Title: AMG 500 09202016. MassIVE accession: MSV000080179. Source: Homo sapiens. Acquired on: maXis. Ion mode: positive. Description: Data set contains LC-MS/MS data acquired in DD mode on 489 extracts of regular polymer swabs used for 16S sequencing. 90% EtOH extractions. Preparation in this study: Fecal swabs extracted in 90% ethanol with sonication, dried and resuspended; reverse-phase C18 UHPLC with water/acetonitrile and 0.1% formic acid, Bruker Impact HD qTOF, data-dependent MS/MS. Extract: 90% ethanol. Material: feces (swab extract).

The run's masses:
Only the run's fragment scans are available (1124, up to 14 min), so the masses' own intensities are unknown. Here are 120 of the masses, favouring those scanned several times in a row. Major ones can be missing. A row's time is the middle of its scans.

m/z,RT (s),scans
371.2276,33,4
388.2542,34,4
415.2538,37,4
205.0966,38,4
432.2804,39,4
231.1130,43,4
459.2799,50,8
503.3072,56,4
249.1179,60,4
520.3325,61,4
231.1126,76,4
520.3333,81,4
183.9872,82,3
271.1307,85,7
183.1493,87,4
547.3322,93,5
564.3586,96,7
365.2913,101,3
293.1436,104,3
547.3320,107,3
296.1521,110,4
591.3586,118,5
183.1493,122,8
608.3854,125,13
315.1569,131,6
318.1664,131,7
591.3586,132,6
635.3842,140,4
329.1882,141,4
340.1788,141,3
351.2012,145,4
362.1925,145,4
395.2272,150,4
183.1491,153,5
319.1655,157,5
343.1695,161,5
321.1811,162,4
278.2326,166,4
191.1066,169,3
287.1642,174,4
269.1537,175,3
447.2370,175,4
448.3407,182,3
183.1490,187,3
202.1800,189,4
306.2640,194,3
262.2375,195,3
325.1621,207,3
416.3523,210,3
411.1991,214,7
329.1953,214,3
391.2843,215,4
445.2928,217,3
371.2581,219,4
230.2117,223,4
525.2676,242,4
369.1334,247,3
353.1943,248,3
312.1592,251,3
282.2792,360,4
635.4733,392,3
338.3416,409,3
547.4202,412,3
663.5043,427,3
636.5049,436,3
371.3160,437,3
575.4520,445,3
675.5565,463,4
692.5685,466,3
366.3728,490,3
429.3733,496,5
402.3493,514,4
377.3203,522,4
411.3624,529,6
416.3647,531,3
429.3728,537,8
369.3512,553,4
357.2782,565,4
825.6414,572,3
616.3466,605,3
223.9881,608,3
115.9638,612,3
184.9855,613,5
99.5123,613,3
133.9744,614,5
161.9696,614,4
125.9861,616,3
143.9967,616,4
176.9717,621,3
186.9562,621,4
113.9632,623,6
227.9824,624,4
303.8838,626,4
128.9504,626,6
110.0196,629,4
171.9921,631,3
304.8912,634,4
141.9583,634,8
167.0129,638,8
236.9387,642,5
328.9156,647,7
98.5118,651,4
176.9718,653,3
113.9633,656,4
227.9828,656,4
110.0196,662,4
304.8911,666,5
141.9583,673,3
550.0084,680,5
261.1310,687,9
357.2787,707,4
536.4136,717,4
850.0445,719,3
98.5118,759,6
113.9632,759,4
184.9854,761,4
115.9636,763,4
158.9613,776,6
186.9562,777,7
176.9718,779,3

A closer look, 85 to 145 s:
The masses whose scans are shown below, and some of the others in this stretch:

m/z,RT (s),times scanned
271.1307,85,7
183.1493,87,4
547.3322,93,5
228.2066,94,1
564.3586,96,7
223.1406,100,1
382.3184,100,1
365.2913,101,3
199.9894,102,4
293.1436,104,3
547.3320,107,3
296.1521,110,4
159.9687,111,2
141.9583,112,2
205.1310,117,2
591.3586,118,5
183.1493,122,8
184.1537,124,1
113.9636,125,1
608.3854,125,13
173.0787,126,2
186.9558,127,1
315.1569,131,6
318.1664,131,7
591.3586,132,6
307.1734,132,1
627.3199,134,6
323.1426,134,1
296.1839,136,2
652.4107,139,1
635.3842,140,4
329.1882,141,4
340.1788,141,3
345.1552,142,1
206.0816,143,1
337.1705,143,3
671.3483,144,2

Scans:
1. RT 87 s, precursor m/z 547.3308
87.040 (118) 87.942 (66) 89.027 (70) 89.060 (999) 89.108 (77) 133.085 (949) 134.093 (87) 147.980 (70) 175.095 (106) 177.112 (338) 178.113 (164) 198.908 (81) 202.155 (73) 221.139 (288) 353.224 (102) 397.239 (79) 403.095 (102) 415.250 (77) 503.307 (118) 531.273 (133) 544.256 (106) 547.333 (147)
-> [M+H]+ of C24H50O13, probably dodecaethylene glycol, OCCOCCOCCOCCOCCOCCOCCOCCOCCOCCOCCOCCO.
Peaks:
  m/z 89.060 C4H9O2+
  m/z 133.085 C6H13O3+
  m/z 175.095 C8H15O4+
  m/z 177.112 C8H17O4+
  m/z 221.139 C10H21O5+
  m/z 415.250 C18H39O10+
  m/z 503.307 C22H47O12+ (loss of C2H4O)
  m/z 547.333 C24H51O13+ precursor
Possible structures for C24H50O13 [M+H]+ (probability):
  dodecaethylene glycol, OCCOCCOCCOCCOCCOCCOCCOCCOCCOCCOCCOCCO: 0.82
  other: 0.18

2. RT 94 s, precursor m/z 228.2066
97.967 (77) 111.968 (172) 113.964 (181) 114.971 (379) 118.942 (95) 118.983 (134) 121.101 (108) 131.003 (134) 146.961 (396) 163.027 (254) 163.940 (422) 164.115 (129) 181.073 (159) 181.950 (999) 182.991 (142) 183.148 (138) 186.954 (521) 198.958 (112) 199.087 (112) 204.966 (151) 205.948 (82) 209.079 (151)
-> Neutral losses: C2H7N to 183.148.

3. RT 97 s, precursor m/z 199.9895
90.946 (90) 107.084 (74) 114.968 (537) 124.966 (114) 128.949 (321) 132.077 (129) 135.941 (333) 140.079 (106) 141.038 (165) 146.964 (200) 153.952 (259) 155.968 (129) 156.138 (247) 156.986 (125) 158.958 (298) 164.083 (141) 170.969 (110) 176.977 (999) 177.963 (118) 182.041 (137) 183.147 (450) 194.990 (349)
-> Reads as inorganic or metal-containing ion. This scan alone may not settle the call.

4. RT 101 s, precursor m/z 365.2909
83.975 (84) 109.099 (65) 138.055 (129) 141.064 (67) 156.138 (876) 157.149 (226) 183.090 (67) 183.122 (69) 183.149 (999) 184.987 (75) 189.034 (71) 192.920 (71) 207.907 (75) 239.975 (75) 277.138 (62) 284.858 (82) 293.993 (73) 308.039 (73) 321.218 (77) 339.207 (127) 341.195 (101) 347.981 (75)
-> Ion formula C20H37N4O2+; adduct and structure open. This scan alone may not settle the call.
Peaks:
  m/z 138.055 C7H8NO2+
  m/z 156.138 C9H18NO+
  m/z 183.090 C12H11N2+
  m/z 183.149 C10H19N2O+

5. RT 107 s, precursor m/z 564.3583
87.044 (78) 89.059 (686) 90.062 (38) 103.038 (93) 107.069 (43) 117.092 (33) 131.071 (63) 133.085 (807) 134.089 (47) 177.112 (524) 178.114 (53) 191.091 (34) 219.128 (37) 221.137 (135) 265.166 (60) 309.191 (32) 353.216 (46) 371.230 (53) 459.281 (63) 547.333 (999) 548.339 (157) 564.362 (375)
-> This mass peaks at the same time as that of scan 1, and the two masses fit one molecule, C24H50O13, as [M+H]+ there and [M+NH4]+ here. C24H50O13, [M+NH4]+: dodecaethylene glycol or an isomer (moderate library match). OCCOCCOCCOCCOCCOCCOCCOCCOCCOCCOCCOCCO. Compound class: Organic oxygen compounds / Organooxygen compounds.
Peaks:
  m/z 87.044 C4H7O2+
  m/z 89.059 C4H9O2+
  m/z 117.092 C6H13O2+
  m/z 131.071 C6H11O3+
  m/z 133.085 C6H13O3+
  m/z 177.112 C8H17O4+
  m/z 221.137 C10H21O5+
  m/z 309.191 C14H29O7+
  m/z 547.333 C24H51O13+ (loss of NH3)
  m/z 564.362 C24H54NO13+ precursor

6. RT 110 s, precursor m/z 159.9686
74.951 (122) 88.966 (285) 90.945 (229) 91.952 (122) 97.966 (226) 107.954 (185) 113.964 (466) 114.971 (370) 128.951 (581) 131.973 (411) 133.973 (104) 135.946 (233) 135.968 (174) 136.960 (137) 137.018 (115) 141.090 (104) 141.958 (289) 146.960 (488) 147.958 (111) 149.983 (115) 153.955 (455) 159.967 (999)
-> Reads as inorganic or metal-containing ion.

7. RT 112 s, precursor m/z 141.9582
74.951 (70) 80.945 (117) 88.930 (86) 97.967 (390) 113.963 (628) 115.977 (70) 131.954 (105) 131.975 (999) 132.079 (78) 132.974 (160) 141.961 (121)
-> Reads as inorganic or metal-containing ion.

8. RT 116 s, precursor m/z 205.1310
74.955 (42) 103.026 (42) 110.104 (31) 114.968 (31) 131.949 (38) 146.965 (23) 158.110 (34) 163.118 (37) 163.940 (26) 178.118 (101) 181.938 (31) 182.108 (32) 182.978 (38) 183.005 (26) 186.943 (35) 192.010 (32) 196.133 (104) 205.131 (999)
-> Ion formula probably C10H18N2NaO+. This scan alone may not settle the call.

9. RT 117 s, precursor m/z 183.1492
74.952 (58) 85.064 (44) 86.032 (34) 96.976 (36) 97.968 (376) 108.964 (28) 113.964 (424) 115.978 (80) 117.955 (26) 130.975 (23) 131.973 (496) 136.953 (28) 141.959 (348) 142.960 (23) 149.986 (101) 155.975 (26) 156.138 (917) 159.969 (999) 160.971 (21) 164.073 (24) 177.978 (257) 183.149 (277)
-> Likely formula C10H18N2O ([M+H]+, ion C10H19N2O+). Some main peaks are unassigned, so the spectrum may be mixed.

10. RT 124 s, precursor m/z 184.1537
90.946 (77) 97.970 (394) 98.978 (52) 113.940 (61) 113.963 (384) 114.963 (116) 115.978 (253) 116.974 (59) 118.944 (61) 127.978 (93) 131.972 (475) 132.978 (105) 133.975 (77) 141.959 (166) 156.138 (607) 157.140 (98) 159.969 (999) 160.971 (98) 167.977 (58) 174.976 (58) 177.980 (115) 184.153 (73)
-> Ion formula probably C10H19N2O+. What was isolated is the M+1 isotope of that ion.

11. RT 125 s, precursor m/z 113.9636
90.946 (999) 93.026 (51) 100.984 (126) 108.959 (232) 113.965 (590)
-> Likely iron adduct ion: FeC2H4NO+. This scan alone may not settle the call.

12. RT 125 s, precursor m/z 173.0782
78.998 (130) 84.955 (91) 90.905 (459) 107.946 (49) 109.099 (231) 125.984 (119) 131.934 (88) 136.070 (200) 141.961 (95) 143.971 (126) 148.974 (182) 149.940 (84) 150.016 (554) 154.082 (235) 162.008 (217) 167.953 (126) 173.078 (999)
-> Ion formula C6H14NaO4+; adduct and structure open. Another ion of the same compound would help confirm this. Some main peaks are unassigned, so the spectrum may be mixed.

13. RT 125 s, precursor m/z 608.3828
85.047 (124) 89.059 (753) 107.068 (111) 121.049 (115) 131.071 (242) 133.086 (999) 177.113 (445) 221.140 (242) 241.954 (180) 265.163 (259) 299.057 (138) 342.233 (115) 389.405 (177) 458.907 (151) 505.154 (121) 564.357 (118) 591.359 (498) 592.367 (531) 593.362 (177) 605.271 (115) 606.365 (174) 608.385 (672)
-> Ion formula probably C26H58NO14+. Likely class: Organooxygen compounds.
Peaks:
  m/z 89.059 C4H9O2+
  m/z 121.049 C4H9O4+
  m/z 131.071 C6H11O3+
  m/z 133.086 C6H13O3+
  m/z 177.113 C11H15NO+•
  m/z 221.140 C13H19NO2+•
  m/z 265.163 C12H25O6+
  m/z 591.359 C26H55O14+ (loss of NH3)
  m/z 608.385 C26H58NO14+ precursor

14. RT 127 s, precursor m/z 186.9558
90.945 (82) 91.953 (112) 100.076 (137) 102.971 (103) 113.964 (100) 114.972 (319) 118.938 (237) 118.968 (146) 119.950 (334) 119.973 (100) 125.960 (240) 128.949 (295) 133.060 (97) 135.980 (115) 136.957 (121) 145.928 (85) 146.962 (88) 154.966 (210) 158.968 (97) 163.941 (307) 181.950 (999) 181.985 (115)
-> Reads as inorganic or metal-containing ion.

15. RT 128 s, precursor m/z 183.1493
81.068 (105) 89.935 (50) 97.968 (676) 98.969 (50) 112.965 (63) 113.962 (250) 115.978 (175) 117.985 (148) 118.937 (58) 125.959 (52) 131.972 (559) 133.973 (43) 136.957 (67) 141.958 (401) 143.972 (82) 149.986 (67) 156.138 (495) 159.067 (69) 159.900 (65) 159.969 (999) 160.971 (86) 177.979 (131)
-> Ion formula C10H19N2O+; adduct and structure open. This scan alone may not settle the call. Some main peaks are unassigned, so the spectrum may be mixed.

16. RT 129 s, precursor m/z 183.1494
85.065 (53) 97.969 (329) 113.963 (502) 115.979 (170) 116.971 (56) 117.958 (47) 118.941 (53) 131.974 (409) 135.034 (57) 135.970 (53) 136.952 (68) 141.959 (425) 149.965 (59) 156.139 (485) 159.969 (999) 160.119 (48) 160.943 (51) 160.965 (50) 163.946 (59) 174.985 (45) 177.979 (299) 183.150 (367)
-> Likely formula C10H18N2O ([M+H]+, ion C10H19N2O+). Some main peaks are unassigned, so the spectrum may be mixed.

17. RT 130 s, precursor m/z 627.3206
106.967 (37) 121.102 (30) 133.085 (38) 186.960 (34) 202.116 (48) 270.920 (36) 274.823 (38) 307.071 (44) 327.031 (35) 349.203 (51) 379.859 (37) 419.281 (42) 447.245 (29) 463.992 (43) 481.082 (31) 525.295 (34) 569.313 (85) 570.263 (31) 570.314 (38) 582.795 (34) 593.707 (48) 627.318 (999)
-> Low-mass fragments fit 121.102 C9H13+.

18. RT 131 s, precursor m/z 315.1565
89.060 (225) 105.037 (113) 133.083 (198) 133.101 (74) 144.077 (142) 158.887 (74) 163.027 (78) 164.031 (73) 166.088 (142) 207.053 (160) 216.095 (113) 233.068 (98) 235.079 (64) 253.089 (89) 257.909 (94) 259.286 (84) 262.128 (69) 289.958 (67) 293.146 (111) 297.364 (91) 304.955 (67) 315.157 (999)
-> Low-mass fragments fit 133.101 C10H13+, 89.060 C4H9O2+.

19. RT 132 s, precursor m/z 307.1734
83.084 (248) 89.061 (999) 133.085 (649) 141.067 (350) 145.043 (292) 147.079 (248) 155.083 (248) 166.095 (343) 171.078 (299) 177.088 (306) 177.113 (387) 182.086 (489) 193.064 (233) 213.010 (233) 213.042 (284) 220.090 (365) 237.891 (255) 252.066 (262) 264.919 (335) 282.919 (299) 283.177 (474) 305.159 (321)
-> Low-mass fragments fit 89.061 C4H9O2+, 83.084 C6H11+.

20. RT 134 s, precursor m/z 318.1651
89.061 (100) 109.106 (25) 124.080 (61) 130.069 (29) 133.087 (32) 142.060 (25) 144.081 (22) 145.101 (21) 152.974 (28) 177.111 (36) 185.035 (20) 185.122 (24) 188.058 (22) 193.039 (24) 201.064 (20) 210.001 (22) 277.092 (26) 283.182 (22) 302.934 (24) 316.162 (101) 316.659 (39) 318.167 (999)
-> Low-mass fragments fit 145.101 C11H13+, 144.081 C10H10N+, 142.060 C5H8N3O2+.

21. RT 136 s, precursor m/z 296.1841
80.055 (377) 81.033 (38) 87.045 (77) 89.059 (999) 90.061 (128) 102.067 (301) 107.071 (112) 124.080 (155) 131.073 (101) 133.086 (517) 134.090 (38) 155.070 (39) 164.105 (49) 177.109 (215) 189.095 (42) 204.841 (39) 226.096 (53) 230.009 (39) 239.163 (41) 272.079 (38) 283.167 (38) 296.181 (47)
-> Low-mass fragments fit 133.086 C6H13O3+, 107.071 C4H11O3+, 89.059 C4H9O2+.

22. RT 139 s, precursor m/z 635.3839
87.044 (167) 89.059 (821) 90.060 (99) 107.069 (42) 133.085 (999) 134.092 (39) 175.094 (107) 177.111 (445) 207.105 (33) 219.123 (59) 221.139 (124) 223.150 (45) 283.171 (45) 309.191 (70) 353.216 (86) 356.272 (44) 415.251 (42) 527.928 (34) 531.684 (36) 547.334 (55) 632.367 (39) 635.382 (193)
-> Tentatively HO-PEG14-OH, OCCOCCOCCOCCOCCOCCOCCOCCOCCOCCOCCOCCOCCOCCO (C28H58O15, [M+H]+). Likely class: Organooxygen compounds.
Peaks:
  m/z 87.044 C4H7O2+
  m/z 89.059 C4H9O2+
  m/z 107.069 C4H11O3+
  m/z 133.085 C6H13O3+
  m/z 177.111 C8H17O4+
  m/z 219.123 C10H19O5+
  m/z 309.191 C14H29O7+
  m/z 353.216 C16H33O8+
  m/z 415.251 C18H39O10+
  m/z 547.334 C24H51O13+ (loss of C4H8O2)
  m/z 635.382 C28H59O15+ precursor
Possible structures for C28H58O15 [M+H]+ (probability):
  HO-PEG14-OH, OCCOCCOCCOCCOCCOCCOCCOCCOCCOCCOCCOCCOCCOCCO: 0.65
  other: 0.35

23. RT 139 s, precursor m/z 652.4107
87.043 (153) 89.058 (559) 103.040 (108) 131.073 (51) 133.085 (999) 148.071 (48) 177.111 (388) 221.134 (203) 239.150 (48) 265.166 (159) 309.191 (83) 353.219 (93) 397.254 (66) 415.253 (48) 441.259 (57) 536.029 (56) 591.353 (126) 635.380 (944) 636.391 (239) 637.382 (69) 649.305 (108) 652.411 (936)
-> Appears at about the same time as scan 22, and together they fit one molecule, C28H58O15, as [M+H]+ there and [M+NH4]+ here. [M+NH4]+ of C28H58O15, probably HO-PEG14-OH, OCCOCCOCCOCCOCCOCCOCCOCCOCCOCCOCCOCCOCCOCCO. Likely class: Organooxygen compounds.
Peaks:
  m/z 87.043 C4H7O2+
  m/z 133.085 C6H13O3+
  m/z 177.111 C8H17O4+
  m/z 239.150 C10H23O6+
  m/z 265.166 C12H25O6+
  m/z 309.191 C14H29O7+
  m/z 415.253 C18H39O10+
  m/z 591.353 C26H55O14+ (loss of C2H7NO)
  m/z 635.380 C28H59O15+ (loss of NH3)
  m/z 652.411 C28H62NO15+ precursor
Possible structures for C28H58O15 [M+NH4]+ (probability):
  HO-PEG14-OH, OCCOCCOCCOCCOCCOCCOCCOCCOCCOCCOCCOCCOCCOCCO: 0.83
  other: 0.17

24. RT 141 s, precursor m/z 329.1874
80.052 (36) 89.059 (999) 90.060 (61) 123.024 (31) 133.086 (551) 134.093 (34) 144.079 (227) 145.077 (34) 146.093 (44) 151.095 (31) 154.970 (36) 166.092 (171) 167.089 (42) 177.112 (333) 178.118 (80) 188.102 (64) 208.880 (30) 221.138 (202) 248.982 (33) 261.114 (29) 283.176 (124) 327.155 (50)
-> Ion formula probably C19H25N2O3+. This scan alone may not settle the call.

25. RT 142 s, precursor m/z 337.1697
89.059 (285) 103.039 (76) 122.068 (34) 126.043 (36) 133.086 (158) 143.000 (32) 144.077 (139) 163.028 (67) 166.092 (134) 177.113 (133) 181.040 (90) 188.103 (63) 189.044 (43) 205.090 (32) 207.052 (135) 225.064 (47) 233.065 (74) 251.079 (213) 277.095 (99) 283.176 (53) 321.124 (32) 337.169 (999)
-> Low-mass fragments fit 103.039 C4H7O3+, 89.059 C4H9O2+.

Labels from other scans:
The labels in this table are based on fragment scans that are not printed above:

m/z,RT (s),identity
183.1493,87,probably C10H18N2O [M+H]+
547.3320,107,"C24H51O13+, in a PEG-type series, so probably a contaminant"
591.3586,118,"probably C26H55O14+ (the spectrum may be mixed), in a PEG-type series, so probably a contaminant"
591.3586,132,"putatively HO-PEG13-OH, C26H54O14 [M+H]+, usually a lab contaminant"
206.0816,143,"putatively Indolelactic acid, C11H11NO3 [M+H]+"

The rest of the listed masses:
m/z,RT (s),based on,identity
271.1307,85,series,"probably a PEG-type polymer or detergent, in a series with steps of C2H4O"
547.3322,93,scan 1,"likely dodecaethylene glycol, C24H50O13 [M+H]+, usually a lab contaminant"
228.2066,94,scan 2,unknown
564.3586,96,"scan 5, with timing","probably [M+NH4]+ of the molecule that gives 547.3322 (likely dodecaethylene glycol), usually a lab contaminant"
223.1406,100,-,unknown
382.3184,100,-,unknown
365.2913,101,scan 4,probably C20H37N4O2+
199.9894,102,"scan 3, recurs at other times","probably an inorganic or metal-containing ion (perhaps background, or a peak's tail)"
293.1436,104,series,"probably a PEG-type polymer or detergent, in a series with steps of C2H4O"
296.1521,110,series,"probably a PEG-type polymer or detergent, in a series with steps of C2H4O"
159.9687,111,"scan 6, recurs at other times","probably an inorganic or metal-containing ion (perhaps background, or a peak's tail)"
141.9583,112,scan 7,probably an inorganic or metal-containing ion
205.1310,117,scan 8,tentatively C10H18N2NaO+
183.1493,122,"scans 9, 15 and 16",probably C10H18N2O [M+H]+ (the spectrum may be mixed)
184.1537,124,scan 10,perhaps an isotope peak of C10H19N2O+
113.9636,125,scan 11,probably an iron adduct ion
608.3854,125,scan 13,tentatively C26H58NO14+
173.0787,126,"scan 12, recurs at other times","probably C6H14NaO4+ (the spectrum may be mixed) (perhaps background, or a peak's tail)"
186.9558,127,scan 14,probably an inorganic or metal-containing ion
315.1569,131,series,"probably a PEG-type polymer or detergent, in a series with steps of C2H4O"
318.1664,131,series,"probably a PEG-type polymer or detergent, in a series with steps of C2H4O"
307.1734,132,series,"probably a PEG-type polymer or detergent, in a series with steps of C2H4O"
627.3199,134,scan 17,unknown
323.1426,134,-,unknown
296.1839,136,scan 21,unknown
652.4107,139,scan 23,"likely HO-PEG14-OH, C28H58O15 [M+NH4]+, usually a lab contaminant"
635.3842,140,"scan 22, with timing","probably [M+H]+ of the molecule that gives 652.4107 (likely HO-PEG14-OH), usually a lab contaminant"
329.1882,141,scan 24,tentatively C19H25N2O3+
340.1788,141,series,"probably a PEG-type polymer or detergent, in a series with steps of C2H4O"
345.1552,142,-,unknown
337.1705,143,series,"probably a PEG-type polymer or detergent, in a series with steps of C2H4O"
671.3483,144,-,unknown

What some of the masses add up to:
- At 93 s, 2 masses probably come from one molecule, likely dodecaethylene glycol (C24H50O13), usually a lab contaminant: 547.3322 [M+H]+ and 564.3586 [M+NH4]+.
- At 139 s, 2 masses probably come from one molecule, likely HO-PEG14-OH (C28H58O15), usually a lab contaminant: 652.4107 [M+NH4]+ and 635.3842 [M+H]+.